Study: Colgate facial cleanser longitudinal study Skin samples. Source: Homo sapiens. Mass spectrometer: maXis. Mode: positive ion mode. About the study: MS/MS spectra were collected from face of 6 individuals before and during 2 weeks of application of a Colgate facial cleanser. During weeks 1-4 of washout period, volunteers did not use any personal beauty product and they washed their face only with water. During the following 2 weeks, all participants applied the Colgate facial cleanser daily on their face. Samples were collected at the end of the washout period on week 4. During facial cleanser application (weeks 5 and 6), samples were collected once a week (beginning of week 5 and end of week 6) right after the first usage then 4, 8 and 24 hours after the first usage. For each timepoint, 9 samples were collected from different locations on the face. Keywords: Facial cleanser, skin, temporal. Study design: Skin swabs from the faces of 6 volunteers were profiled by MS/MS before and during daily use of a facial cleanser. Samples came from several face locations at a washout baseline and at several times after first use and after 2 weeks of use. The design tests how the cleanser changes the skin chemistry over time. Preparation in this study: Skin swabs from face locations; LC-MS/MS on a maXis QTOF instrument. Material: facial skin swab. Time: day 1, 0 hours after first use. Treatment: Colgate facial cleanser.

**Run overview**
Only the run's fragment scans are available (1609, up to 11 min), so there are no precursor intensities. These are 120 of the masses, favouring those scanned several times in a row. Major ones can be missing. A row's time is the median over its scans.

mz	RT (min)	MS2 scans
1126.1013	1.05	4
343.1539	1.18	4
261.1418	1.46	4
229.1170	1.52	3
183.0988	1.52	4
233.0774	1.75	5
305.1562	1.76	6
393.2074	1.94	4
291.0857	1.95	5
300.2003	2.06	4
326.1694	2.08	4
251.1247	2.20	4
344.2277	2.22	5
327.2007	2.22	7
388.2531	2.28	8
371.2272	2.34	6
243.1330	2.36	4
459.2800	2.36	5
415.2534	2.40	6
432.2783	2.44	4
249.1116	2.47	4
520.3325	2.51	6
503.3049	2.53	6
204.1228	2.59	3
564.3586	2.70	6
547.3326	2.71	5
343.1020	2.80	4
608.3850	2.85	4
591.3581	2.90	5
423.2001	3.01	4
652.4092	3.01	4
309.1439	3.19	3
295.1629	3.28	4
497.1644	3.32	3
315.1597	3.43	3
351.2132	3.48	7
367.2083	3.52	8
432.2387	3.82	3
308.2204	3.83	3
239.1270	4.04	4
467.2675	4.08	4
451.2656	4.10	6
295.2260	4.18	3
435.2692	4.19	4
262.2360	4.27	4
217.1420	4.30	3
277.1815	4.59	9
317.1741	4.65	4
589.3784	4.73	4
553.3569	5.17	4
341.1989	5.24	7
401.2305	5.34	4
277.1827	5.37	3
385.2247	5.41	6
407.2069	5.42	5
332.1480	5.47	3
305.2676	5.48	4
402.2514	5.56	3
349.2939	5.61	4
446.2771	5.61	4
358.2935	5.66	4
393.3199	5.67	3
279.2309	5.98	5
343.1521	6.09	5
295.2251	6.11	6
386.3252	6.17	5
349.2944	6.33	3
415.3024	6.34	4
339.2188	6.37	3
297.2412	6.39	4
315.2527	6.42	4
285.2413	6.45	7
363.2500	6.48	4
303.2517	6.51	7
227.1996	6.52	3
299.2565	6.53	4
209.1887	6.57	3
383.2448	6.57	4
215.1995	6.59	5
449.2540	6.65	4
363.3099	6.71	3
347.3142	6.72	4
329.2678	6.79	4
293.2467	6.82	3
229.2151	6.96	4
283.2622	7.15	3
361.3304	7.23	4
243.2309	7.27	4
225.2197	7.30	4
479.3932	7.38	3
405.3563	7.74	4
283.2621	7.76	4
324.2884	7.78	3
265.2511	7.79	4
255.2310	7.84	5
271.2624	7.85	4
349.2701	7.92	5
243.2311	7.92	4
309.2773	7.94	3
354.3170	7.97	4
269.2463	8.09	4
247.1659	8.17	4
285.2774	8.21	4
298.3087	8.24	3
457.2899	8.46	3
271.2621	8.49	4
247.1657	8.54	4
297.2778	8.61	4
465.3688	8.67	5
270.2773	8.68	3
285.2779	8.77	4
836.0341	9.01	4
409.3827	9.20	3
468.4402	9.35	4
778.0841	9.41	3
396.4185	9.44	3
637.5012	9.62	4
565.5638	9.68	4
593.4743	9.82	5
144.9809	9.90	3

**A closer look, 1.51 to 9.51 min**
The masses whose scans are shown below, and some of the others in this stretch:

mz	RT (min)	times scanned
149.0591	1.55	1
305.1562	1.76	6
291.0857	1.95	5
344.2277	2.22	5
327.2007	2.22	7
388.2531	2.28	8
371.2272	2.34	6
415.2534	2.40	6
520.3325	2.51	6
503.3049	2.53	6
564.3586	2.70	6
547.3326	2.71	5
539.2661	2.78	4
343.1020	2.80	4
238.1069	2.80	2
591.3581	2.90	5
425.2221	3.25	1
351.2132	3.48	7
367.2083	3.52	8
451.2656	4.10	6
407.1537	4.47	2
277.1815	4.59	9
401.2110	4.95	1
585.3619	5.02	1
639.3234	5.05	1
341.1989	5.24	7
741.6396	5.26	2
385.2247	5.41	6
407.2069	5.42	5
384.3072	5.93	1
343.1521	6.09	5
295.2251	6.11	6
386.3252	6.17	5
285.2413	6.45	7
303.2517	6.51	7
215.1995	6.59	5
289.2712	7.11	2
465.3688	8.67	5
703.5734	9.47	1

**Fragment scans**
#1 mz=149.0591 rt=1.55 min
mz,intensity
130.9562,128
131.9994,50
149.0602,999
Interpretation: Tentative composition C9H9O2+. This scan alone may not settle the call.

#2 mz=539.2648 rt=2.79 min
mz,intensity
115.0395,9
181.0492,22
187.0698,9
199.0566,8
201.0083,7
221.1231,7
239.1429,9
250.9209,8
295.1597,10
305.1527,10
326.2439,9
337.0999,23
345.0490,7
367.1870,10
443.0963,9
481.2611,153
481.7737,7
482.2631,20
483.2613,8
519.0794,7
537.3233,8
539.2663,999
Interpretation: Tentative composition C26H44NaO8S+.
Peak assignments:
- 115.0395 C5H7O3+
- 181.0492 C9H9O4+
- 305.1527 C16H26NaO2S+
- 367.1870 C23H27O4+
- 539.2663 C26H44NaO8S+ (precursor)

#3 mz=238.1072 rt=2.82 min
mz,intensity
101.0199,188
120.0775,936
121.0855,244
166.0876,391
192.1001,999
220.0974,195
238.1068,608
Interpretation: Tentatively N-lactoyl-phenylalanine, CC(O)C(=O)NC(Cc1ccccc1)C(=O)O (C12H15NO4, [M+H]+). Class: Carboxylic acids and derivatives.
Candidates for C12H15NO4 [M+H]+, with the chance of each:
- N-lactoyl-phenylalanine, CC(O)C(=O)NC(Cc1ccccc1)C(=O)O (0.60)
- 3-hydroxypropionyl phenylalanine, O=C(CCO)NC(Cc1ccccc1)C(=O)O (0.07)
- other (0.33)
Peak assignments:
- 192.1001 C11H14NO2+
- 220.0974 C12H14NO3+
- 238.1068 C12H16NO4+ (precursor)

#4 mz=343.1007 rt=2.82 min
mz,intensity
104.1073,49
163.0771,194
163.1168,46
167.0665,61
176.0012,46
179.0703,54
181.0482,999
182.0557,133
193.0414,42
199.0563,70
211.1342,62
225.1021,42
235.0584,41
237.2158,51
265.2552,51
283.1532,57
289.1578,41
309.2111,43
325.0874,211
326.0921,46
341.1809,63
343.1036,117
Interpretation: Ion C15H19O9+, likely [M+H]+ of C15H18O9; structure open. This scan alone may not settle the call.
Peak assignments:
- 179.0703 C10H11O3+
- 181.0482 C9H9O4+
- 211.1342 C12H19O3+
- 235.0584 C12H11O5+
- 343.1036 C15H19O9+ (precursor)

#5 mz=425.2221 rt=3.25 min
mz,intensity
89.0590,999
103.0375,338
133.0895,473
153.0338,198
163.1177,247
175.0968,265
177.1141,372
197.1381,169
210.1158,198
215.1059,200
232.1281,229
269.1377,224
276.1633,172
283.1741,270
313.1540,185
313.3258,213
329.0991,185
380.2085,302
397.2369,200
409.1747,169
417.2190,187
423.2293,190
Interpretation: Low-mass fragments fit 103.0375 C4H7O3+, 89.0590 C4H9O2+. Possible markers: 89.0590 (polyethylene glycol unit).

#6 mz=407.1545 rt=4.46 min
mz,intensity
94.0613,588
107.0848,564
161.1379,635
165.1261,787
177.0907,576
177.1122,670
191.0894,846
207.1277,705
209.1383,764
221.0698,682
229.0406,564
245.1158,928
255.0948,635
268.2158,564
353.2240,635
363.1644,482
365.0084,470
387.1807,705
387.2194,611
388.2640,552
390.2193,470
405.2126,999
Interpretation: Mass differences fit CO2 to 363.1644.

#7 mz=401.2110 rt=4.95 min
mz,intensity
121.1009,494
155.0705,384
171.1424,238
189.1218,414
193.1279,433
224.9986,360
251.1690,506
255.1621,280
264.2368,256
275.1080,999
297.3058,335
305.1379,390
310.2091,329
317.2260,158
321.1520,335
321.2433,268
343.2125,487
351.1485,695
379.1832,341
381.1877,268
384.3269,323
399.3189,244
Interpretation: Mass differences fit HPO3 to 321.2433. Low-mass fragments fit 121.1009 C9H13+.

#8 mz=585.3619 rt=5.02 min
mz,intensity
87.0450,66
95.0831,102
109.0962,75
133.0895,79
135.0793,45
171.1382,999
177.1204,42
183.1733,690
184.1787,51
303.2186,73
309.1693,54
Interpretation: Tentative composition C31H53O10+.
Peak assignments:
- 87.0450 C4H7O2+
- 135.0793 C9H11O+
- 171.1382 C10H19O2+
- 183.1733 C12H23O+
- 303.2186 C16H31O5+
- 309.1693 C17H25O5+

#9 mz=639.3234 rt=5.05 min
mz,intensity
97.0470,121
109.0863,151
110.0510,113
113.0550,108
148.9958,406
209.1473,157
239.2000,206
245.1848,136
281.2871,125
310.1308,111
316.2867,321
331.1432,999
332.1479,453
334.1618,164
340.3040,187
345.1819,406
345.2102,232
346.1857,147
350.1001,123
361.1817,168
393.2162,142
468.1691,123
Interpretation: Tentative composition C28H56NaO10S2+. This scan alone may not settle the call.
Candidates for C14H28O5S [2M+Na]+, with the chance of each:
- 2-dodecanoyloxyethanesulfonic acid, CCCCCCCCCCCC(=O)OCCS(=O)(=O)O (0.06)
- 2-hydroxyethylsulfonyl dodecanoate, CCCCCCCCCCCC(=O)OS(=O)(=O)CCO (0.04)
- other (0.90)
Peak assignments:
- 239.2000 C15H27O2+
- 345.2102 C18H33O4S+

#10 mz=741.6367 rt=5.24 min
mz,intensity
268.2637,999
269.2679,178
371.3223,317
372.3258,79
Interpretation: Tentative composition C42H85N4O6+.
Peak assignments:
- 268.2637 C17H34NO+

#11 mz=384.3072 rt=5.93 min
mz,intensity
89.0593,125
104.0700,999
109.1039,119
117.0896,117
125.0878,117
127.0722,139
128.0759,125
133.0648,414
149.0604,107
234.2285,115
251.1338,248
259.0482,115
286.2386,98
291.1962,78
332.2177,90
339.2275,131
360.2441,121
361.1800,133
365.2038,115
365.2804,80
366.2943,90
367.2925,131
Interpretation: Tentative composition C22H42NO4+. This scan alone may not settle the call.
Peak assignments:
- 104.0700 C4H10NO2+
- 117.0896 C6H13O2+
- 133.0648 C9H9O+
- 149.0604 C9H9O2+
- 286.2386 C16H32NO3+

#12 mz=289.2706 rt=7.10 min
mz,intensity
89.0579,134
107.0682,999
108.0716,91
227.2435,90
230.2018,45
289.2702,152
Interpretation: Tentative composition C17H37O3+. This scan alone may not settle the call. Much of the strong signal is not assigned to this ion.

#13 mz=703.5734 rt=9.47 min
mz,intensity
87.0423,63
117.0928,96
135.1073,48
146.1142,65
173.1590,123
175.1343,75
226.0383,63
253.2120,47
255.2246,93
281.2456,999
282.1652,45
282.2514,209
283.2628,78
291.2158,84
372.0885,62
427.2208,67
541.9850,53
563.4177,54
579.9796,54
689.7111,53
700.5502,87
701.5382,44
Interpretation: Tentative composition C39H80N2O6P+.
Peak assignments:
- 281.2456 C18H33O2+
- 283.2628 C18H35O2+
- 563.4177 C29H60N2O6P+

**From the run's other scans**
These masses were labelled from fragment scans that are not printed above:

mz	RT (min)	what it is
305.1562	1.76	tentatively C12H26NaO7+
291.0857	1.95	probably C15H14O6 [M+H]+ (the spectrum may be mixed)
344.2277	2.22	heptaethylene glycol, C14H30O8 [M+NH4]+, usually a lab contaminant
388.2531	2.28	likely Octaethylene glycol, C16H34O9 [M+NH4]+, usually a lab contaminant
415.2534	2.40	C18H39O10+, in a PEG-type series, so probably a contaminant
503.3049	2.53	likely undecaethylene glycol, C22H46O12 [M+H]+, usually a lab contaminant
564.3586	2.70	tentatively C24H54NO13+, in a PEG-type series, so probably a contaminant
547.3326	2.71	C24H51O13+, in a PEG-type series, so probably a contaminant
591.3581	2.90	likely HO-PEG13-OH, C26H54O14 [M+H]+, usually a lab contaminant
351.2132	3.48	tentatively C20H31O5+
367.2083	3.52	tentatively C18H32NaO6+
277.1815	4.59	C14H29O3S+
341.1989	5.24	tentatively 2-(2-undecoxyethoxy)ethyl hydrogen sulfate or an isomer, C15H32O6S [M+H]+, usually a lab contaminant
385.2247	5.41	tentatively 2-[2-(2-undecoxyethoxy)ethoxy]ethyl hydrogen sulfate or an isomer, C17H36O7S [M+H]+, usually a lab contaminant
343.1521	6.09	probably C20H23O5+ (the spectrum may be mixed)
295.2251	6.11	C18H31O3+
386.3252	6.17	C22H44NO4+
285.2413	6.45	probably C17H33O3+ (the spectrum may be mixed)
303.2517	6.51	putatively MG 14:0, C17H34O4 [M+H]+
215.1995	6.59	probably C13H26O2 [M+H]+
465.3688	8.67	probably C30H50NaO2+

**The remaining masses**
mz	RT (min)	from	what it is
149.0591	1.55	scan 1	tentatively C9H9O2+
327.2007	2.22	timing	probably [M+H]+ of the molecule that gives 344.2277 (heptaethylene glycol), usually a lab contaminant
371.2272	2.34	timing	probably [M+H]+ of the molecule that gives 388.2531 (likely Octaethylene glycol), usually a lab contaminant
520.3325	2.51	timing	probably [M+NH4]+ of the molecule that gives 503.3049 (likely undecaethylene glycol), usually a lab contaminant
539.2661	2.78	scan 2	tentatively C26H44NaO8S+
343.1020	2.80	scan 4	probably C15H18O9 [M+H]+
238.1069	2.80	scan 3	tentatively N-lactoyl-phenylalanine, C12H15NO4 [M+H]+
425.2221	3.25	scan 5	unassigned
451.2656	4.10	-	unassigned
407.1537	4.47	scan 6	unassigned
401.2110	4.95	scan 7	unassigned
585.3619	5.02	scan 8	tentatively C31H53O10+
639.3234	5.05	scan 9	tentatively C28H56NaO10S2+
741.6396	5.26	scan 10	tentatively C42H85N4O6+
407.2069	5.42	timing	probably [M+Na]+ of the molecule that gives 385.2247 (C17H36O7S), usually a lab contaminant
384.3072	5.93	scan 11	tentatively C22H42NO4+
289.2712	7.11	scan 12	tentatively C17H37O3+ (the spectrum may be mixed), in a PEG-type series, so probably a contaminant
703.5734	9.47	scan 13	tentatively C39H80N2O6P+

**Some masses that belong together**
- At 2.22 min, 2 masses probably come from one molecule, heptaethylene glycol (C14H30O8), usually a lab contaminant: 344.2277 [M+NH4]+ and 327.2007 [M+H]+.
- At 2.28 min, 2 masses probably come from one molecule, likely Octaethylene glycol (C16H34O9), usually a lab contaminant: 388.2531 [M+NH4]+ and 371.2272 [M+H]+.
- At 2.53 min, 2 masses probably come from one molecule, likely undecaethylene glycol (C22H46O12), usually a lab contaminant: 503.3049 [M+H]+ and 520.3325 [M+NH4]+.
- At 5.41 min, 2 masses probably come from one molecule, tentatively 2-[2-(2-undecoxyethoxy)ethoxy]ethyl hydrogen sulfate or an isomer (C17H36O7S), usually a lab contaminant: 385.2247 [M+H]+ and 407.2069 [M+Na]+.